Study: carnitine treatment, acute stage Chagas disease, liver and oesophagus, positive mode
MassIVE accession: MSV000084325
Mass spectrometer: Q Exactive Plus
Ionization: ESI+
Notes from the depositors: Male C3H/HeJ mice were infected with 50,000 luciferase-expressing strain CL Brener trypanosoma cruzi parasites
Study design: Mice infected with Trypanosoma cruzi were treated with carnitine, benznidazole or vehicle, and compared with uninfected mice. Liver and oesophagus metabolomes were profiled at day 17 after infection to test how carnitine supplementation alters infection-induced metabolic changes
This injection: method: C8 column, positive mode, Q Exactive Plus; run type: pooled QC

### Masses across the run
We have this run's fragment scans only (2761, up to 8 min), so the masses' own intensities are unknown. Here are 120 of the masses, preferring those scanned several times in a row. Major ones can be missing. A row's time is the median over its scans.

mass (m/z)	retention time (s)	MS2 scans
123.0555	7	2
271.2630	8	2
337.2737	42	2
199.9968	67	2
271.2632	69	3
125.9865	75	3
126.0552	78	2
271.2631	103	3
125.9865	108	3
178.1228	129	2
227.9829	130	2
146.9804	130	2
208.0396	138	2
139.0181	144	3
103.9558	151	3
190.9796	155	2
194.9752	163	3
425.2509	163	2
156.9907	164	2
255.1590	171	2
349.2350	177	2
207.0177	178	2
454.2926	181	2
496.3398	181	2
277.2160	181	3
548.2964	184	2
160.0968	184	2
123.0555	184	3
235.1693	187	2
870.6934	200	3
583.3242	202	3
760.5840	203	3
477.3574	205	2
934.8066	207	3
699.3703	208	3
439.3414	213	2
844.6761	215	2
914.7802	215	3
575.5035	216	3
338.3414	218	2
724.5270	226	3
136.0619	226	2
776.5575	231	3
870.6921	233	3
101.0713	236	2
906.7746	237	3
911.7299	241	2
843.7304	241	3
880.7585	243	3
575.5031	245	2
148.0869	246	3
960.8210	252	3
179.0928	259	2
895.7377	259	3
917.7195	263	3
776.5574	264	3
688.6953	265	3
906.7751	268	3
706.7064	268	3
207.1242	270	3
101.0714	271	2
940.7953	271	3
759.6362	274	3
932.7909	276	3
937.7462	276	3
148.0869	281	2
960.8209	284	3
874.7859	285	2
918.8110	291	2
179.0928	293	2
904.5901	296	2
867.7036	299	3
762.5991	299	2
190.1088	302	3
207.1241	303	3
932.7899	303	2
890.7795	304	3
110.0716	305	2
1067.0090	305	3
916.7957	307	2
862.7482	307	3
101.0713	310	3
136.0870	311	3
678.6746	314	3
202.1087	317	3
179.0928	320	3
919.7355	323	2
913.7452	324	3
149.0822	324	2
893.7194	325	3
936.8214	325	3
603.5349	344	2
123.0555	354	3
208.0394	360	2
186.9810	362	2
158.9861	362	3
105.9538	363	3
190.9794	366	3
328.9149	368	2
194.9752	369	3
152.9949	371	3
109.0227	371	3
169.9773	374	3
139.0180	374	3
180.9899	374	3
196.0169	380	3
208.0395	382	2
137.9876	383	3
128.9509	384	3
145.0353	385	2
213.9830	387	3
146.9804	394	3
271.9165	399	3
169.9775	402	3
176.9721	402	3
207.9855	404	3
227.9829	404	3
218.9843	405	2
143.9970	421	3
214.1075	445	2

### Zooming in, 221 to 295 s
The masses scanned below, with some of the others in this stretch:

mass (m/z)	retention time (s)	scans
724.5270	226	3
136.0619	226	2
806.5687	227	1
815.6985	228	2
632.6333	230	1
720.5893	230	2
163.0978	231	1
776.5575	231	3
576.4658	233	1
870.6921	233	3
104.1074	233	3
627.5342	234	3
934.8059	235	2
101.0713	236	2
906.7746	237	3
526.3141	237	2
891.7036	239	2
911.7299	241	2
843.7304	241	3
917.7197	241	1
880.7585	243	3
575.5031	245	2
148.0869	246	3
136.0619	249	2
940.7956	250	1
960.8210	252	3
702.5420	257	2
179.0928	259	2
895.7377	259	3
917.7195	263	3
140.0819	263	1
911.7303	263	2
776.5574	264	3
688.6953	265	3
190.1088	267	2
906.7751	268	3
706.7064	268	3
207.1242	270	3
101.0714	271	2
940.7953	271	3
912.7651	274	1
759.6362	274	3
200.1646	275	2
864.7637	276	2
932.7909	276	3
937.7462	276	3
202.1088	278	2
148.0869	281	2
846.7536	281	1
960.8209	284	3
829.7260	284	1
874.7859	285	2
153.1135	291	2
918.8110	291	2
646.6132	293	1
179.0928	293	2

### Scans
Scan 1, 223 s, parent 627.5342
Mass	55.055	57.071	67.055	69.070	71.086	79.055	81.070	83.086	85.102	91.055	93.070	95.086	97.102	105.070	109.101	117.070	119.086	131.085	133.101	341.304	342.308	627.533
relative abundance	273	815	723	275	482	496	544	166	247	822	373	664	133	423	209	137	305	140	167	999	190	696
Best ion formula, uncertain: C41H71O4+.
Peak formulas, by exact mass: 55.055 C4H7+ | 57.071 C4H9+ | 67.055 C5H7+ | 69.070 C5H9+ | 71.086 C5H11+ | 79.055 C6H7+ | 81.070 C6H9+ | 83.086 C6H11+ | 85.102 C6H13+ | 91.055 C7H7+ | 93.070 C7H9+ | 95.086 C7H11+ | 97.102 C7H13+ | 105.070 C8H9+ | 109.101 C8H13+ | 117.070 C9H9+ | 119.086 C9H11+ | 131.085 C10H11+ | 133.101 C10H13+ | 627.533 precursor

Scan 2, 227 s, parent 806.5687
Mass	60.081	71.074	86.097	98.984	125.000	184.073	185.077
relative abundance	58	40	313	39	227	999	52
Level 3: PC 38:6 | C46H80NO8P | [M+H]+.
Peak formulas, by exact mass: 60.081 C3H10N+ | 86.097 C5H12N+ | 125.000 C2H6O4P+ | 184.073 C5H15NO4P+

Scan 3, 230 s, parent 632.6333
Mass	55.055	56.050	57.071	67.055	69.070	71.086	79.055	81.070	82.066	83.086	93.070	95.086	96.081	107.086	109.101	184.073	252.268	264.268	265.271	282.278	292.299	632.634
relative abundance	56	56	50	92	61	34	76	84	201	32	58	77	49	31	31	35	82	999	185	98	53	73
ceramide; Cer 18:1;O2/24:0; C42H83NO3; [M+H-H2O]+.
Peak formulas, by exact mass: 55.055 C4H7+ | 56.050 C3H6N+ | 57.071 C4H9+ | 67.055 C5H7+ | 69.070 C5H9+ | 79.055 C6H7+ | 81.070 C6H9+ | 82.066 C5H8N+ | 93.070 C7H9+ | 95.086 C7H11+ | 96.081 C6H10N+ | 632.634 precursor

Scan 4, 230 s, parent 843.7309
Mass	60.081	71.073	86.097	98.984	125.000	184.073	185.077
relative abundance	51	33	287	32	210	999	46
Fragments are those of a sphingomyelin. Mass fits SM 44:1;O2, C49H99N2O6P, as [M+H]+.
Peak formulas, by exact mass: 60.081 C3H10N+ | 86.097 C5H12N+ | 125.000 C2H6O4P+ | 184.073 C5H15NO4P+

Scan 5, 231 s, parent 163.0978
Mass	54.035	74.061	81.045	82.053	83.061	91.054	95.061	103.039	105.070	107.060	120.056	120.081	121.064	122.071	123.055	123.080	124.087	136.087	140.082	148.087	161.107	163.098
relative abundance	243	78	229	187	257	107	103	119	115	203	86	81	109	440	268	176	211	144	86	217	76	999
Best ion formula, uncertain: C8H11N4+.
Peak formulas, by exact mass: 54.035 C3H4N+ | 81.045 C4H5N2+ (C4H6N2 lost) | 83.061 C4H7N2+ (C4H4N2 lost) | 95.061 C5H7N2+ (C3H4N2 lost) | 107.060 C6H7N2+ (C2H4N2 lost) | 120.056 C6H6N3+ (C2H5N lost) | 121.064 C6H7N3+• | 122.071 C6H8N3+ (C2H3N lost) | 123.080 C6H9N3+• | 124.087 C6H10N3+ (C2HN lost) | 136.087 C7H10N3+ (HCN lost) | 163.098 precursor

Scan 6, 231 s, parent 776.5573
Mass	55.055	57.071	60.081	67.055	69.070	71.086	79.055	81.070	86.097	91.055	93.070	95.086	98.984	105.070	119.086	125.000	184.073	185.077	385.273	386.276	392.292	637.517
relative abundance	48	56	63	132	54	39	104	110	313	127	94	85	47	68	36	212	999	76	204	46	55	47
Best ion formula, uncertain: C45H79NO7P+. Likely class: Glycerophospholipids.
Peak formulas, by exact mass: 55.055 C4H7+ | 57.071 C4H9+ | 60.081 C3H10N+ | 67.055 C5H7+ | 69.070 C5H9+ | 79.055 C6H7+ | 81.070 C6H9+ | 86.097 C5H12N+ | 91.055 C7H7+ | 93.070 C7H9+ | 95.086 C7H11+ | 98.984 H4O4P+ | 105.070 C8H9+ | 125.000 C2H6O4P+ | 184.073 C5H15NO4P+ | 385.273 C18H42O6P+ | 637.517 C35H74O7P+

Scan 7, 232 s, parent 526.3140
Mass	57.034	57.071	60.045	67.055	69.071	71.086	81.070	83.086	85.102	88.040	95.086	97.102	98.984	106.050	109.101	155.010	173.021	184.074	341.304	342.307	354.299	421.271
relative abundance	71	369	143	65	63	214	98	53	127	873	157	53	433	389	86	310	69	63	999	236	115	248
The ion is C24H49NO9P+. Likely class: Glycerophospholipids.
Peak formulas, by exact mass: 57.034 C3H5O+ | 57.071 C4H9+ | 60.045 C2H6NO+ | 67.055 C5H7+ | 69.071 C5H9+ | 71.086 C5H11+ | 81.070 C6H9+ | 83.086 C6H11+ | 85.102 C6H13+ | 88.040 C3H6NO2+ | 95.086 C7H11+ | 97.102 C7H13+ | 98.984 H4O4P+ | 106.050 C3H8NO3+ | 109.101 C8H13+ | 155.010 C3H8O5P+ | 173.021 C3H10O6P+ | 184.074 C5H15NO4P+

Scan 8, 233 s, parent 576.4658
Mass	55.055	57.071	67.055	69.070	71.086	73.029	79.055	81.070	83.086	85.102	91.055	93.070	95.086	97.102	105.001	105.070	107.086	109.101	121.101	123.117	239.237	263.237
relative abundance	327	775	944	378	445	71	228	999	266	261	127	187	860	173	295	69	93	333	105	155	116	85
C32H66NO5S+; most likely C32H62O5S as [M+NH4]+. No structure assigned.
Peak formulas, by exact mass: 55.055 C4H7+ | 57.071 C4H9+ | 67.055 C5H7+ | 69.070 C5H9+ | 71.086 C5H11+ | 73.029 C3H5O2+ | 79.055 C6H7+ | 81.070 C6H9+ | 83.086 C6H11+ | 85.102 C6H13+ | 91.055 C7H7+ | 93.070 C7H9+ | 95.086 C7H11+ | 97.102 C7H13+ | 105.001 C3H5O2S+ | 105.070 C8H9+ | 107.086 C8H11+ | 109.101 C8H13+ | 121.101 C9H13+ | 123.117 C9H15+ | 239.237 C16H31O+ | 263.237 C18H31O+

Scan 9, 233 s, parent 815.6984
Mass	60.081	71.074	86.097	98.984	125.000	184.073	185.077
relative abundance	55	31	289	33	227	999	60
sphingomyelin; SM 42:1;O2; C47H95N2O6P; [M+H]+.
Peak formulas, by exact mass: 60.081 C3H10N+ | 86.097 C5H12N+ | 125.000 C2H6O4P+ | 184.073 C5H15NO4P+

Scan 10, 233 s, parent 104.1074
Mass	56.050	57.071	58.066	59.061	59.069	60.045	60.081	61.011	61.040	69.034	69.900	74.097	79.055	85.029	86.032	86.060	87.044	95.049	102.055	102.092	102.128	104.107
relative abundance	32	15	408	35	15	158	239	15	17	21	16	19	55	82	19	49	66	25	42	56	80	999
Best ion formula, uncertain: C5H14NO+.
Peak formulas, by exact mass: 56.050 C3H6N+ | 58.066 C3H8N+ (C2H6O lost) | 60.045 C2H6NO+ (C3H8 lost) | 60.081 C3H10N+ (C2H4O lost) | 74.097 C4H12N+ (CH2O lost) | 104.107 precursor

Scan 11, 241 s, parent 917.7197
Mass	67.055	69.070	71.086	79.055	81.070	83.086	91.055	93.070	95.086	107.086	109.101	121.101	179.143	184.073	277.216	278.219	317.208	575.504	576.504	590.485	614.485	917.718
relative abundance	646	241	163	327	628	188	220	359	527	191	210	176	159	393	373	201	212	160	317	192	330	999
Low-mass fragments fit 121.101 C9H13+, 109.101 C8H13+, 107.086 C8H11+, 95.086 C7H11+, 93.070 C7H9+, 91.055 C7H7+, 83.086 C6H11+, 81.070 C6H9+, 79.055 C6H7+, 71.086 C5H11+, 69.070 C5H9+, 67.055 C5H7+. Possible markers: 91.055 (benzyl or tropylium). No confident formula. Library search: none.

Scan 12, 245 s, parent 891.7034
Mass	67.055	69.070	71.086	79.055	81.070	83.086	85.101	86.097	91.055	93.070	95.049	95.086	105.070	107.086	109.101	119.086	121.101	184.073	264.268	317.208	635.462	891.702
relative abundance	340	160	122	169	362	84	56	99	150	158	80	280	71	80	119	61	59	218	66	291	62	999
Low-mass fragments fit 121.101 C9H13+, 119.086 C9H11+, 109.101 C8H13+, 107.086 C8H11+, 105.070 C8H9+, 95.086 C7H11+, 95.049 C6H7O+, 93.070 C7H9+, 91.055 C7H7+, 86.097 C5H12N+, 85.101 C6H13+, 83.086 C6H11+, 81.070 C6H9+, 79.055 C6H7+, 71.086 C5H11+, 69.070 C5H9+, 67.055 C5H7+. Possible markers: 91.055 (benzyl or tropylium). No confident formula. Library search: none.

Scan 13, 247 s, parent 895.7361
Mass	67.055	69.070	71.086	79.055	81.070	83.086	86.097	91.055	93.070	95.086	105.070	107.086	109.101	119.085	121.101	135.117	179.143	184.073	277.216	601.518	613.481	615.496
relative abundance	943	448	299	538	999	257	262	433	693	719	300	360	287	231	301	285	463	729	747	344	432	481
Low-mass fragments fit 135.117 C10H15+, 121.101 C9H13+, 119.085 C9H11+, 109.101 C8H13+, 107.086 C8H11+, 105.070 C8H9+, 95.086 C7H11+, 93.070 C7H9+, 91.055 C7H7+, 86.097 C5H12N+, 83.086 C6H11+, 81.070 C6H9+, 79.055 C6H7+, 71.086 C5H11+, 69.070 C5H9+, 67.055 C5H7+. Possible markers: 91.055 (benzyl or tropylium). No confident formula. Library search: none.

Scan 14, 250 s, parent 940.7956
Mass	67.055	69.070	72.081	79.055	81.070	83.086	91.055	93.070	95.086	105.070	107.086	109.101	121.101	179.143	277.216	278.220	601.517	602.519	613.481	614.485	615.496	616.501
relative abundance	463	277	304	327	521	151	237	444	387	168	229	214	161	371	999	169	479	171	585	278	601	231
Best ion formula, uncertain: C59H106NO7+.
Peak formulas, by exact mass: 67.055 C5H7+ | 69.070 C5H9+ | 79.055 C6H7+ | 81.070 C6H9+ | 83.086 C6H11+ | 91.055 C7H7+ | 93.070 C7H9+ | 95.086 C7H11+ | 105.070 C8H9+ | 107.086 C8H11+ | 109.101 C8H13+ | 121.101 C9H13+ | 179.143 C12H19O+

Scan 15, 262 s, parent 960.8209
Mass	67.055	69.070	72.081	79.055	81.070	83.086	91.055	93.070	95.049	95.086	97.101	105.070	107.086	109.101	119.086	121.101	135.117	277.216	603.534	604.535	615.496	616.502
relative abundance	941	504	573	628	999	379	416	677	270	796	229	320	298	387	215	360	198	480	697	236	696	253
Low-mass fragments fit 135.117 C10H15+, 121.101 C9H13+, 119.086 C9H11+, 109.101 C8H13+, 107.086 C8H11+, 105.070 C8H9+, 97.101 C7H13+, 95.086 C7H11+, 95.049 C6H7O+, 93.070 C7H9+, 91.055 C7H7+, 83.086 C6H11+, 81.070 C6H9+, 79.055 C6H7+, 72.081 C4H10N+, 69.070 C5H9+, 67.055 C5H7+. Possible markers: 91.055 (benzyl or tropylium). No confident formula. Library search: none.

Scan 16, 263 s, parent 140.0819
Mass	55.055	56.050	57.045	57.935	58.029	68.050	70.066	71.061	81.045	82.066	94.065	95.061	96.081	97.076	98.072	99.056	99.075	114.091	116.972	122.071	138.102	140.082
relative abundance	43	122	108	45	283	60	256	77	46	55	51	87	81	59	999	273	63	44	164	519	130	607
C6H10N3O+; most likely C6H9N3O as [M+H]+. No structure assigned.
Peak formulas, by exact mass: 55.055 C4H7+ (C2H3N3O lost) | 56.050 C3H6N+ (C3H4N2O lost) | 57.045 C2H5N2+ (C4H5NO lost) | 58.029 C2H4NO+ (C4H6N2 lost) | 68.050 C4H6N+ (C2H4N2O lost) | 70.066 C4H8N+ (C2H2N2O lost) | 71.061 C3H7N2+ (C3H3NO lost) | 81.045 C4H5N2+ (C2H5NO lost) | 82.066 C5H8N+ (CH2N2O lost) | 95.061 C5H7N2+ (CH3NO lost) | 97.076 C5H9N2+ (HNCO lost) | 98.072 C4H8N3+ (C2H2O lost) | 99.056 C4H7N2O+ (C2H3N lost) | 122.071 C6H8N3+ (H2O lost) | 140.082 precursor

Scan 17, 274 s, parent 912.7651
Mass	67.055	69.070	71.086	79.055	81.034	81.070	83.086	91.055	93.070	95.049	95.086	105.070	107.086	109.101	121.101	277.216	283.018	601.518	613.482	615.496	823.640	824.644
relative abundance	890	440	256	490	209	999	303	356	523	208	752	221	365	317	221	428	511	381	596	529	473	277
Best ion formula, uncertain: C57H102NO7+. This spectrum alone may not be enough to confirm it.
Peak formulas, by exact mass: 67.055 C5H7+ | 69.070 C5H9+ | 71.086 C5H11+ | 79.055 C6H7+ | 81.034 C5H5O+ | 81.070 C6H9+ | 83.086 C6H11+ | 91.055 C7H7+ | 93.070 C7H9+ | 95.049 C6H7O+ | 95.086 C7H11+ | 105.070 C8H9+ | 107.086 C8H11+ | 109.101 C8H13+ | 121.101 C9H13+

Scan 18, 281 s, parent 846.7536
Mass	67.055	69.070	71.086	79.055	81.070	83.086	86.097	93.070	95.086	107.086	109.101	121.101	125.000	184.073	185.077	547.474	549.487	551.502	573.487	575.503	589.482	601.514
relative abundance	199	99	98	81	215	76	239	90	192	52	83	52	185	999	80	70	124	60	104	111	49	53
Low-mass fragments fit 121.101 C9H13+, 109.101 C8H13+, 107.086 C8H11+, 95.086 C7H11+, 93.070 C7H9+, 86.097 C5H12N+, 83.086 C6H11+, 81.070 C6H9+, 79.055 C6H7+, 71.086 C5H11+, 69.070 C5H9+, 67.055 C5H7+. No confident formula. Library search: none.

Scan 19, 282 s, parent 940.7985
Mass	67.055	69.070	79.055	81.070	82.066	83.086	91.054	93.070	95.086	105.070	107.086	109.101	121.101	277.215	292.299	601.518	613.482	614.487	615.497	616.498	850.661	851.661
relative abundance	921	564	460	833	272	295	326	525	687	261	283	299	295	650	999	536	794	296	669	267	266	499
Best ion formula, uncertain: C59H106NO7+.
Peak formulas, by exact mass: 67.055 C5H7+ | 69.070 C5H9+ | 79.055 C6H7+ | 81.070 C6H9+ | 83.086 C6H11+ | 91.054 C7H7+ | 93.070 C7H9+ | 95.086 C7H11+ | 105.070 C8H9+ | 107.086 C8H11+ | 109.101 C8H13+ | 121.101 C9H13+

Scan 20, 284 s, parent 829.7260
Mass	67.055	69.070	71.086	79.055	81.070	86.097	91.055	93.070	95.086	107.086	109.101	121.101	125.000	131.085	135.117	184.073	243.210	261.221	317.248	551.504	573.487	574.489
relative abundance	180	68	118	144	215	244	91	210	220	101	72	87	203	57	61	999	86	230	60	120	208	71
Low-mass fragments fit 135.117 C10H15+, 131.085 C10H11+, 121.101 C9H13+, 109.101 C8H13+, 107.086 C8H11+, 95.086 C7H11+, 93.070 C7H9+, 91.055 C7H7+, 86.097 C5H12N+, 81.070 C6H9+, 79.055 C6H7+, 71.086 C5H11+, 69.070 C5H9+, 67.055 C5H7+. No confident formula. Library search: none.

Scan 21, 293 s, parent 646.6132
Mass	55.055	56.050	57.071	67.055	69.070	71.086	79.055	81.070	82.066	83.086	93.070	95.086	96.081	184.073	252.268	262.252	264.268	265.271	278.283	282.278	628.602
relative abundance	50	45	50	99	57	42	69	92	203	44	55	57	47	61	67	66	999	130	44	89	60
The ion is C42H80NO3+.

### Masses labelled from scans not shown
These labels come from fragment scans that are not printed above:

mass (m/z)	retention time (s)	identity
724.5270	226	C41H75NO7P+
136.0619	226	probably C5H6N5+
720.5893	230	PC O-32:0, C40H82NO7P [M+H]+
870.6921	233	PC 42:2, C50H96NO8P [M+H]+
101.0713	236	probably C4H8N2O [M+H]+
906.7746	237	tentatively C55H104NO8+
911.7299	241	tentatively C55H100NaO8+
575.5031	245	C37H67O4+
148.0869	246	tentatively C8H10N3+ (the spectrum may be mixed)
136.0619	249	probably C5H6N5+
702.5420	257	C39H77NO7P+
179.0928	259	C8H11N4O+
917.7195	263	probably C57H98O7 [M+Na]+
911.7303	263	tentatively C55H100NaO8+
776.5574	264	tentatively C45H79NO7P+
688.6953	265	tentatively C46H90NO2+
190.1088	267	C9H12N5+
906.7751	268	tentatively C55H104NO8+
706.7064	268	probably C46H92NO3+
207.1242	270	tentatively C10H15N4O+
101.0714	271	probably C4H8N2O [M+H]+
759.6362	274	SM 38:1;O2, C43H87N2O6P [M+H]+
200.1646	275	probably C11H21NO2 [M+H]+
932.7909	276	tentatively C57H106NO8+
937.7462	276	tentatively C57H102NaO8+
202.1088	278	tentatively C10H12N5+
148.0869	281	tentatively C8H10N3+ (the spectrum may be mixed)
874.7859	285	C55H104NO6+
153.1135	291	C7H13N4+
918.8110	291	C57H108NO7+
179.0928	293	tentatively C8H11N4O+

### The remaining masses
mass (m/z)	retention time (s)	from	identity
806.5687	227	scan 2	PC 38:6, C46H80NO8P [M+H]+
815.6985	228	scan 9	SM 42:1;O2, C47H95N2O6P [M+H]+
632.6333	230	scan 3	Cer 18:1;O2/24:0, C42H83NO3 [M+H-H2O]+
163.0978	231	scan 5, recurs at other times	tentatively C8H11N4+ (perhaps background, or a peak's tail)
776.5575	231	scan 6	tentatively C45H79NO7P+
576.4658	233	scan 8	probably C32H62O5S [M+NH4]+
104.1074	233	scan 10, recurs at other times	tentatively C5H14NO+ (perhaps background, or a peak's tail)
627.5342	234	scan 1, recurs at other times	tentatively C41H71O4+ (perhaps background, or a peak's tail)
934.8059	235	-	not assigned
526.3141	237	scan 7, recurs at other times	C24H49NO9P+ (perhaps background, or a peak's tail)
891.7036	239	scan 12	not assigned
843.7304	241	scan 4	SM 44:1;O2, C49H99N2O6P [M+H]+
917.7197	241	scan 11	not assigned
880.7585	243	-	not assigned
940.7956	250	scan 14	tentatively C59H106NO7+
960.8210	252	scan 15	not assigned
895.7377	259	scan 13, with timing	probably [M+H]+ of the molecule that gives 917.7195 (C57H98O7)
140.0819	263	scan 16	probably C6H9N3O [M+H]+
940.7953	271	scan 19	tentatively C59H106NO7+
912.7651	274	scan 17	tentatively C57H102NO7+
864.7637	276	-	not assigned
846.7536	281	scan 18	not assigned
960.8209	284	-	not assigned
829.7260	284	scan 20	not assigned
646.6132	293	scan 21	probably C42H80NO3+

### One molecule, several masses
- At 263 s, 2 masses probably come from one molecule, C57H98O7: 917.7195 [M+Na]+ and 895.7377 [M+H]+.